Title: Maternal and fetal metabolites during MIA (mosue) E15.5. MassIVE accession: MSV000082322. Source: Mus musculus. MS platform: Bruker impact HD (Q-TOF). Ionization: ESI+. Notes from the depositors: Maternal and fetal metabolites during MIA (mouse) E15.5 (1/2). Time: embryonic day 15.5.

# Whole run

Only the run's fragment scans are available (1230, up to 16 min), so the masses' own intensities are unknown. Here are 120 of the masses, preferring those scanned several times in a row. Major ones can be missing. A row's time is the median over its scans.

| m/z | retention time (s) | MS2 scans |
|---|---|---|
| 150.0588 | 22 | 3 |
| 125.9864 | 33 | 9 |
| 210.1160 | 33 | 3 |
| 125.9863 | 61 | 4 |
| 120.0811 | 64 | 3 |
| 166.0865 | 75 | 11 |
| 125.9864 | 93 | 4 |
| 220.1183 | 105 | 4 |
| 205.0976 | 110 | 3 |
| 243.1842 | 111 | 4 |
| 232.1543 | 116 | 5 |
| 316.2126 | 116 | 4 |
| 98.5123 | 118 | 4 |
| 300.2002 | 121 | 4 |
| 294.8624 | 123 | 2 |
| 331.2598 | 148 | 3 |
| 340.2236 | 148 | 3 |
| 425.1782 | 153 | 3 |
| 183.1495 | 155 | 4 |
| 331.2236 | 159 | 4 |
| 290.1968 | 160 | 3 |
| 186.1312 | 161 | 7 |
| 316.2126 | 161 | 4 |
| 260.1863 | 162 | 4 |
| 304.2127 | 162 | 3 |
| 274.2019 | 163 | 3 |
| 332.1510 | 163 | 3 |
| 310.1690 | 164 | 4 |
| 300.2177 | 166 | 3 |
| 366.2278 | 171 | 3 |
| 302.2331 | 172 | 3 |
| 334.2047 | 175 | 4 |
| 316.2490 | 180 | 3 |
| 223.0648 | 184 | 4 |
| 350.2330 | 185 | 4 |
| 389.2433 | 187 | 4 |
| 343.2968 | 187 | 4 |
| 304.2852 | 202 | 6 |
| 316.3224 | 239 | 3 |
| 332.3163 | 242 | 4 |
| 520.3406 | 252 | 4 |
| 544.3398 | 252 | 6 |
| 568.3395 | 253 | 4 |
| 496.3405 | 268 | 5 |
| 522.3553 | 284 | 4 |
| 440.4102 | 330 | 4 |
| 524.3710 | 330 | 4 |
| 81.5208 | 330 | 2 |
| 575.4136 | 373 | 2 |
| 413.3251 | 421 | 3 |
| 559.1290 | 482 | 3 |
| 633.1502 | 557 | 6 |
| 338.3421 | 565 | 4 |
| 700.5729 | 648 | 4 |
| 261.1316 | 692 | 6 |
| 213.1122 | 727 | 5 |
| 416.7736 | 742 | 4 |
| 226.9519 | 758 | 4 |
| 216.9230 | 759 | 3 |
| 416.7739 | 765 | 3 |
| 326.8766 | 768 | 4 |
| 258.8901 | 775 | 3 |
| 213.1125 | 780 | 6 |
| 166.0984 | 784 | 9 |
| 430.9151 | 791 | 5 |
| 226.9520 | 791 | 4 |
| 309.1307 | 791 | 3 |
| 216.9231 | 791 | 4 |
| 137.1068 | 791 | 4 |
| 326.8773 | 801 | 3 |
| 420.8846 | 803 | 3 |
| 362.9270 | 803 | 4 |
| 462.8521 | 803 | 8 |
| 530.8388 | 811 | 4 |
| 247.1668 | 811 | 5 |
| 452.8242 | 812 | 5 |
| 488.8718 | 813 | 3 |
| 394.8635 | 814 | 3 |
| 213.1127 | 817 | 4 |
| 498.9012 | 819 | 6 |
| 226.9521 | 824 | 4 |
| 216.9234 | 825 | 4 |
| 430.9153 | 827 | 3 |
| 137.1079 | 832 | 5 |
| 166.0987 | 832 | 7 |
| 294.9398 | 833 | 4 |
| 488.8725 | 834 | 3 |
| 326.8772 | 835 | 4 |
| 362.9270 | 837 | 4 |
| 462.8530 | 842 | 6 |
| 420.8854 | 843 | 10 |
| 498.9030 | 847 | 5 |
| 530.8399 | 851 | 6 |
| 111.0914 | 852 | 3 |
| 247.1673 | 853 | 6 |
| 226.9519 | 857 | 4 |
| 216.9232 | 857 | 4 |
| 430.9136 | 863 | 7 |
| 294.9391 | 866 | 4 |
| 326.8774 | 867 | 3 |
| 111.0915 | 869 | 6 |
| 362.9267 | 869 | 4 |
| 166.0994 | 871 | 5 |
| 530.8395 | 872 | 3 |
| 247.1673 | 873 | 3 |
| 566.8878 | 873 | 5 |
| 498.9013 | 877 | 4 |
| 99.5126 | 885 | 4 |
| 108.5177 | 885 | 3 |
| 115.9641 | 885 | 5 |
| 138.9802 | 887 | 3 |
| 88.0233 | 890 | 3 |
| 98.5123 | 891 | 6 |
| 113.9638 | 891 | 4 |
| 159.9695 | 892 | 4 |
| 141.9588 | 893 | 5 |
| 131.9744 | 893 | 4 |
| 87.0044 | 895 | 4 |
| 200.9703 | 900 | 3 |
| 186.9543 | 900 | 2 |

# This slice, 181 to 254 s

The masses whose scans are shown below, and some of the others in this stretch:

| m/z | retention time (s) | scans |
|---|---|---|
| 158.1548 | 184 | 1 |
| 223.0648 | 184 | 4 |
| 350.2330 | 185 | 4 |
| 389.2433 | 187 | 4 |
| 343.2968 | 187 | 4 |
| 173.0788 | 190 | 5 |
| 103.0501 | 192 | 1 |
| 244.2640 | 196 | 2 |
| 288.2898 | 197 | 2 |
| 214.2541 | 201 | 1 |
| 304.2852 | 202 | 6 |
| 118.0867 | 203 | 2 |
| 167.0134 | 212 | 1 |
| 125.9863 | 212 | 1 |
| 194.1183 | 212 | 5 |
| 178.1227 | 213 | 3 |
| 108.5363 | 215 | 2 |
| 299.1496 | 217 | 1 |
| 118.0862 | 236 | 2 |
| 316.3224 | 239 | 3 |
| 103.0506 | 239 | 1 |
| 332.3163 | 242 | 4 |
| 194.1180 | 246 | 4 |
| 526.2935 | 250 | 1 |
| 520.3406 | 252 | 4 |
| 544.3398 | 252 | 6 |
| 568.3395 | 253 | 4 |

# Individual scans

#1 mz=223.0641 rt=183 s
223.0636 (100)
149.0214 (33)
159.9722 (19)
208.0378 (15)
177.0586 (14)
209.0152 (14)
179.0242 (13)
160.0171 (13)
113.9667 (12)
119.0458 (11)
Neutral losses: CH2O2 to 177.0586. No formula scored well. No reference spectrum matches.

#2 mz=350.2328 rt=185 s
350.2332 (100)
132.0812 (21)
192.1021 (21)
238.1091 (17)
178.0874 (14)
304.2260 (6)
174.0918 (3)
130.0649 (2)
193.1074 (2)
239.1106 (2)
Composition C20H32NO4+; not identified further. This scan alone may not settle the call.
Chance of each structure for C20H31NO4 [M+H]+: 12% CC(C)(C)OC(=O)CCNC(Cc1ccccc1)C(=O)OC(C)(C)C; 88% something else
Peak formulas, by exact mass: 130.0649 C9H8N+; 132.0812 C9H10N+; 174.0918 C11H12NO+; 192.1021 C11H14NO2+; 304.2260 C19H30NO2+ (CH2O2 lost); 350.2332 C20H32NO4+ precursor

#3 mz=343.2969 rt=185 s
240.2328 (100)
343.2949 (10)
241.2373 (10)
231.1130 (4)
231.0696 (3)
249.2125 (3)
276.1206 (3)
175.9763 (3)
Composition C19H39N2O3+; not identified further. Likely class: Carboxylic acids and derivatives. This scan alone may not settle the call.
Peak formulas, by exact mass: 240.2328 C15H30NO+; 343.2949 C19H39N2O3+ precursor

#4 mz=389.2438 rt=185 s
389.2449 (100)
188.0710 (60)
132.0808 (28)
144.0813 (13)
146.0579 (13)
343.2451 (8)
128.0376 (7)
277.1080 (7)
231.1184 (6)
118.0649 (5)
C22H33N2O4+; most likely C22H32N2O4 as [M+H]+. No structure assigned. Likely class: Carboxylic acids and derivatives.
Chance of each structure for C22H32N2O4 [M+H]+: 38% O=C(CCCCCCCCCCO)NC(Cc1c[nH]c2ccccc12)C(=O)O; 4% CC(O)CCCCCCCCC(=O)NC(Cc1c[nH]c2ccccc12)C(=O)O (in silico); 58% something else
Peak formulas, by exact mass: 118.0649 C8H8N+; 132.0808 C9H10N+; 144.0813 C10H10N+; 188.0710 C11H10NO2+; 389.2449 C22H33N2O4+ precursor

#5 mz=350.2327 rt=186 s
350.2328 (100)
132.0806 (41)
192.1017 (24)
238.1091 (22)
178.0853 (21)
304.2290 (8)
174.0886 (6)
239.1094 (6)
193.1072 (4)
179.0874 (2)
Composition C20H32NO4+; not identified further. This scan alone may not settle the call.
Chance of each structure for C20H31NO4 [M+H]+: 12% CC(C)(C)OC(=O)CCNC(Cc1ccccc1)C(=O)OC(C)(C)C; 88% something else
Peak formulas, by exact mass: 132.0806 C9H10N+; 178.0853 C10H12NO2+; 192.1017 C11H14NO2+; 350.2328 C20H32NO4+ precursor

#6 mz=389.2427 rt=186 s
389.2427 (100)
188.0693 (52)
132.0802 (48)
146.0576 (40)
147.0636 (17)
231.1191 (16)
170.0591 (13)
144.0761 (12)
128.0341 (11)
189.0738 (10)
C22H33N2O4+; most likely C22H32N2O4 as [M+H]+. No structure assigned. Likely class: Carboxylic acids and derivatives.
Chance of each structure for C22H32N2O4 [M+H]+: 38% O=C(CCCCCCCCCCO)NC(Cc1c[nH]c2ccccc12)C(=O)O; 5% CC(O)CCCCCCCCC(=O)NC(Cc1c[nH]c2ccccc12)C(=O)O (in silico); 57% something else
Peak formulas, by exact mass: 128.0341 C5H6NO3+; 132.0802 C9H10N+; 170.0591 C11H8NO+; 188.0693 C11H10NO2+; 389.2427 C22H33N2O4+ precursor

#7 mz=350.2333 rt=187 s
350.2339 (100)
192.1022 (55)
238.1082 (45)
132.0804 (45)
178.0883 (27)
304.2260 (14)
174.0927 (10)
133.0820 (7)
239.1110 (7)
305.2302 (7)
Composition C20H32NO4+; not identified further. This scan alone may not settle the call.
Chance of each structure for C20H31NO4 [M+H]+: 12% CC(C)(C)OC(=O)CCNC(Cc1ccccc1)C(=O)OC(C)(C)C; 88% something else
Peak formulas, by exact mass: 132.0804 C9H10N+; 192.1022 C11H14NO2+; 304.2260 C19H30NO2+ (CH2O2 lost); 350.2339 C20H32NO4+ precursor

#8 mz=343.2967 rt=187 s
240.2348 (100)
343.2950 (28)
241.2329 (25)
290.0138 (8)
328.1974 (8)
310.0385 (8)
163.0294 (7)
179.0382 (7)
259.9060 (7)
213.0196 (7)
Best ion formula, uncertain: C19H39N2O3+. Much of the strong signal is not assigned to this ion.

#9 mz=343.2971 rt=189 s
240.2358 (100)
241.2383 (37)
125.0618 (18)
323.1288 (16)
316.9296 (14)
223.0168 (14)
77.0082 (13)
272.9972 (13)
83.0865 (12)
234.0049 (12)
Best ion formula, uncertain: C19H39N2O3+. This scan alone may not settle the call. Much of the strong signal is not assigned to this ion.

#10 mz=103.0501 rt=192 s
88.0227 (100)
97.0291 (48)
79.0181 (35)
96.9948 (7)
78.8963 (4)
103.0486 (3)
No formula scored well. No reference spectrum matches.

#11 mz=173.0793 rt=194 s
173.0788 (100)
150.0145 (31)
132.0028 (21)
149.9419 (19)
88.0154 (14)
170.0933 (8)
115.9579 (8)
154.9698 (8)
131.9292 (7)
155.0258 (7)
Best ion formula, uncertain: C6H14NaO4+. The call may need more than this one scan.

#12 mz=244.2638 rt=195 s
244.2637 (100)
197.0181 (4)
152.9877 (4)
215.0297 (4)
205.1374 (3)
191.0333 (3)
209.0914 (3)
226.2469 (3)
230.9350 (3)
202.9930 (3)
Best ion formula, uncertain: C15H34NO+. This scan alone may not settle the call.

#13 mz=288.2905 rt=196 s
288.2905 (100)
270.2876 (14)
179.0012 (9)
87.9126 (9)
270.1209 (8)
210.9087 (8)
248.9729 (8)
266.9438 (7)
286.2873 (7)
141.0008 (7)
Best ion formula, uncertain: C17H38NO2+. This scan alone may not settle the call.

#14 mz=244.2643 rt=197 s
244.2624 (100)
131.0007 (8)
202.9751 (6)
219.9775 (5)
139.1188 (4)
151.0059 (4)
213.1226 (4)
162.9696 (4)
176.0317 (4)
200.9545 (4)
Best ion formula, uncertain: C15H34NO+. This scan alone may not settle the call.

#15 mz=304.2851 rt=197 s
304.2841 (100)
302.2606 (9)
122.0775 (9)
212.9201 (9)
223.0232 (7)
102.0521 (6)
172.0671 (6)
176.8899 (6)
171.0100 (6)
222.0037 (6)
Best ion formula, uncertain: C17H38NO3+. This scan alone may not settle the call.

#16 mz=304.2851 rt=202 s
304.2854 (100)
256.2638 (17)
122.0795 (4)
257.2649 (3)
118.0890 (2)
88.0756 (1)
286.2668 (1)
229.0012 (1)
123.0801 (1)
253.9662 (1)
Best ion formula, uncertain: C17H38NO3+. This scan alone may not settle the call.
Peak formulas, by exact mass: 88.0756 C4H10NO+; 256.2638 C16H34NO+ (CH4O2 lost); 304.2854 C17H38NO3+ precursor

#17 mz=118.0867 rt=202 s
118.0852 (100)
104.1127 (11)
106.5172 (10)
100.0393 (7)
Best ion formula, uncertain: C5H12NO2+. This scan alone may not settle the call.

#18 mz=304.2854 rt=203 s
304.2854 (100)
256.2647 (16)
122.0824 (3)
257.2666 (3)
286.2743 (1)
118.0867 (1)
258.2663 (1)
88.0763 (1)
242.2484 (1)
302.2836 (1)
Best ion formula, uncertain: C17H38NO3+. This scan alone may not settle the call.

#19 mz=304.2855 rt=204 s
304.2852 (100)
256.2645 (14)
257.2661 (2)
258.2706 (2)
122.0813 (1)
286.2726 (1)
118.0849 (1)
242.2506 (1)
Best ion formula, uncertain: C17H38NO3+. This scan alone may not settle the call.

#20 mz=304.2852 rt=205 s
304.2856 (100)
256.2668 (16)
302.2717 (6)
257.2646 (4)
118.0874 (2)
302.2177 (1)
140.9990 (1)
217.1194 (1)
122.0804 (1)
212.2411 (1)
Best ion formula, uncertain: C17H38NO3+. This scan alone may not settle the call.

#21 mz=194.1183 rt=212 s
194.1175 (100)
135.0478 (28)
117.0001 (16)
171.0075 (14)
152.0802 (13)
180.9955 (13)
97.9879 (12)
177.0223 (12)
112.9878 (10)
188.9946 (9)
Best ion formula, uncertain: C11H16NO2+. This scan alone may not settle the call. Much of the strong signal is not assigned to this ion.

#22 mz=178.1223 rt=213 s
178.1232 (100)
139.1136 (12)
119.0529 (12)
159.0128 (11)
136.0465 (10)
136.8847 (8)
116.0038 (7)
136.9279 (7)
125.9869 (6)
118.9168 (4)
Best ion formula, uncertain: C11H16NO+.

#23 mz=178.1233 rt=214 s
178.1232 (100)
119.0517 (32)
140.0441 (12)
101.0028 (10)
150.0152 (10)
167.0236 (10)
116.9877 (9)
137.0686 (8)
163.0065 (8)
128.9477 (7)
Best ion formula, uncertain: C11H16NO+. This scan alone may not settle the call.

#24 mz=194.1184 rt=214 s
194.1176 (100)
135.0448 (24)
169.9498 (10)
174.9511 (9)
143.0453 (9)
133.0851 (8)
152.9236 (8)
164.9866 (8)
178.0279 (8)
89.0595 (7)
Best ion formula, uncertain: C11H16NO2+. This scan alone may not settle the call.

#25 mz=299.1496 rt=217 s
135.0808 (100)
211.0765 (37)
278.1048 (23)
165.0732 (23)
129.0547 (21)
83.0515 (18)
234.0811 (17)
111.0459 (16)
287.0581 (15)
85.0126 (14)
No formula scored well. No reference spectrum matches.

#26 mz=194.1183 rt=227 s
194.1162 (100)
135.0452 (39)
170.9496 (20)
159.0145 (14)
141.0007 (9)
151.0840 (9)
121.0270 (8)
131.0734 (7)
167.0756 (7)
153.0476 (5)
Best ion formula, uncertain: C11H16NO2+. This scan alone may not settle the call.

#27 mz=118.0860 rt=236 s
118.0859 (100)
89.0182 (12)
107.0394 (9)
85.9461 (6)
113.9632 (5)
Composition C5H12NO2+; not identified further.

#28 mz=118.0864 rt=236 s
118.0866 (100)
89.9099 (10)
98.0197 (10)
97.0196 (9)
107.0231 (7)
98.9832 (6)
Best ion formula, uncertain: C5H12NO2+.

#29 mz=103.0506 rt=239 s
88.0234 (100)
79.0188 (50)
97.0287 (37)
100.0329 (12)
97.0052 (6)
Best ion formula, uncertain: C3H7N2O2+. Much of the strong signal is not assigned to this ion.

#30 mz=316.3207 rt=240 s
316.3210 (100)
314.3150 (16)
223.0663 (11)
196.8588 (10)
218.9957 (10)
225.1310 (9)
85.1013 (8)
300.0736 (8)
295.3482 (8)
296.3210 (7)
Composition C19H42NO2+; not identified further.

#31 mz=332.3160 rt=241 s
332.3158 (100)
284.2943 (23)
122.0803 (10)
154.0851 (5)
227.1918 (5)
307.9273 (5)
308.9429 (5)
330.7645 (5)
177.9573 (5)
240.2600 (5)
Best ion formula, uncertain: C19H42NO3+.

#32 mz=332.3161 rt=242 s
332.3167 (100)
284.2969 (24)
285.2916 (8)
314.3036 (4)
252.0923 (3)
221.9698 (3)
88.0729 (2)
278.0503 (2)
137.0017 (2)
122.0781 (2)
Best ion formula, uncertain: C19H42NO3+. This scan alone may not settle the call.

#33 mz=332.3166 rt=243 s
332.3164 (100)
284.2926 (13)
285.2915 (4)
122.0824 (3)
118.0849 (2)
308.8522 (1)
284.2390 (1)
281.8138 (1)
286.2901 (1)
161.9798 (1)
Best ion formula, uncertain: C19H42NO3+. This scan alone may not settle the call.
Peak formulas, by exact mass: 118.0849 C5H12NO2+; 284.2926 C18H38NO+ (CH4O2 lost); 332.3164 C19H42NO3+ precursor

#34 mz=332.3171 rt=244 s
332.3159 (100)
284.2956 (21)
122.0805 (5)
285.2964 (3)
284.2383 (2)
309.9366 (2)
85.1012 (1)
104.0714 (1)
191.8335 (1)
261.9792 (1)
Best ion formula, uncertain: C19H42NO3+. This scan alone may not settle the call.
Peak formulas, by exact mass: 85.1012 C6H13+; 122.0805 C4H12NO3+; 284.2956 C18H38NO+ (CH4O2 lost); 332.3159 C19H42NO3+ precursor

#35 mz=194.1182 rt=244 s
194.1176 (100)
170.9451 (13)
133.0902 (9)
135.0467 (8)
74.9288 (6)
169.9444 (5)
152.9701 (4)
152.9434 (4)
Best ion formula, uncertain: C11H16NO2+. This scan alone may not settle the call.

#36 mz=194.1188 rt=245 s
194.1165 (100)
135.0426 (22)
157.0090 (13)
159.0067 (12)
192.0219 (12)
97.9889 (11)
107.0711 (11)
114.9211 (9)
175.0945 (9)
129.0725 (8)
Best ion formula, uncertain: C11H16NO2+. This scan alone may not settle the call.

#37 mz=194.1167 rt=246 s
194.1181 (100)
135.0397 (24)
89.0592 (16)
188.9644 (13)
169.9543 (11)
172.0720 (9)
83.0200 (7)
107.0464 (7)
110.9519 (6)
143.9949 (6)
Best ion formula, uncertain: C11H16NO2+.

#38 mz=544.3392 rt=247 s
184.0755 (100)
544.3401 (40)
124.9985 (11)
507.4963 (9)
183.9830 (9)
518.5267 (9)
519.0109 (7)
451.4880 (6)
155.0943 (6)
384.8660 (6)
C28H51NO7P+; most likely C28H50NO7P as [M+H]+. No structure assigned. Likely class: Glycerophospholipids.
Peak formulas, by exact mass: 124.9985 C2H6O4P+; 184.0755 C12H10NO+; 544.3401 C28H51NO7P+ precursor

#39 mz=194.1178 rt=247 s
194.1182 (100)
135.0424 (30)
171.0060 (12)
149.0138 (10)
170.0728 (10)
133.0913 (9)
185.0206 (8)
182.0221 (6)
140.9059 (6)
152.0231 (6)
Best ion formula, uncertain: C11H16NO2+.

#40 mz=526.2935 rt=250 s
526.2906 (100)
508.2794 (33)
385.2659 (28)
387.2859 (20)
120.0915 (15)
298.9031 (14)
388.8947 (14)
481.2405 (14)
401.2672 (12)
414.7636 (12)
Best ion formula, uncertain: C27H45NO7P+. This scan alone may not settle the call.

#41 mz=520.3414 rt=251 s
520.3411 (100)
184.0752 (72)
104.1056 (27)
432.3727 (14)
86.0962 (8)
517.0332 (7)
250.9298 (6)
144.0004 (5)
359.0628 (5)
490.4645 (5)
Tentatively the lipid LPC 18:2 (C26H50NO7P, [M+H]+).
Peak formulas, by exact mass: 86.0962 C5H12N+; 104.1056 C5H14NO+; 184.0752 C12H10NO+; 520.3411 C26H51NO7P+ precursor

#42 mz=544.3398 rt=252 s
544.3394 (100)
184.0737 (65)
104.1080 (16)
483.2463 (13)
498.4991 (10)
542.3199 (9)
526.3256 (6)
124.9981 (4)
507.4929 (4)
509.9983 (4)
Tentatively the lipid LPC 20:4 (C28H50NO7P, [M+H]+). This scan alone may not settle the call.
Peak formulas, by exact mass: 526.3256 C28H49NO6P+ (H2O lost); 544.3394 C28H51NO7P+ precursor

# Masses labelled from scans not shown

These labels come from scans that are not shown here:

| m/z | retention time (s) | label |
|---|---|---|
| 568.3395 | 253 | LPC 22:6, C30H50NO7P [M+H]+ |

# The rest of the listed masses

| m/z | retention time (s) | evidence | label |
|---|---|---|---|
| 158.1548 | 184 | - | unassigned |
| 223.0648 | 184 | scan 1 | unassigned |
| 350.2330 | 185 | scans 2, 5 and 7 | probably C20H32NO4+ |
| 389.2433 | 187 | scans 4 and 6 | probably C22H32N2O4 [M+H]+ |
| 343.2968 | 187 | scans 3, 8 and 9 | probably C19H39N2O3+ |
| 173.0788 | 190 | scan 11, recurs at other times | tentatively C6H14NaO4+ (perhaps background, or a peak's tail) |
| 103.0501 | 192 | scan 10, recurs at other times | unassigned (perhaps background, or a peak's tail) |
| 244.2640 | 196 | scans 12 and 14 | tentatively C15H34NO+ |
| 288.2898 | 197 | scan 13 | tentatively C17H38NO2+ |
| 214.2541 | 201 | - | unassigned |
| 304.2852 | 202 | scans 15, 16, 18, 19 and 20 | tentatively C17H38NO3+ |
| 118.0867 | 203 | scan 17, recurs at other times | tentatively C5H12NO2+ (perhaps background, or a peak's tail) |
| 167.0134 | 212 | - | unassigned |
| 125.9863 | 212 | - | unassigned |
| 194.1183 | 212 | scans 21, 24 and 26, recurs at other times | tentatively C11H16NO2+ (the spectrum may be mixed) (perhaps background, or a peak's tail) |
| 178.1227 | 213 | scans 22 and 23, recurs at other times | tentatively C11H16NO+ (perhaps background, or a peak's tail) |
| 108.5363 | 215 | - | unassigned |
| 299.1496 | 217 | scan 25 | unassigned |
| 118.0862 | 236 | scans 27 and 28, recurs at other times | probably C5H12NO2+ (perhaps background, or a peak's tail) |
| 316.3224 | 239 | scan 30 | probably C19H42NO2+ |
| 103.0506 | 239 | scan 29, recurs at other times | tentatively C3H7N2O2+ (the spectrum may be mixed) (perhaps background, or a peak's tail) |
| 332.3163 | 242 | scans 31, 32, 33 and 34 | tentatively C19H42NO3+ |
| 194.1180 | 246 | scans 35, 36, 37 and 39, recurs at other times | tentatively C11H16NO2+ (perhaps background, or a peak's tail) |
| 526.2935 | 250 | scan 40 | tentatively C27H45NO7P+ |
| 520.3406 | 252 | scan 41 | tentatively LPC 18:2, C26H50NO7P [M+H]+ |
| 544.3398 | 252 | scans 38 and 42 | tentatively LPC 20:4, C28H50NO7P [M+H]+ |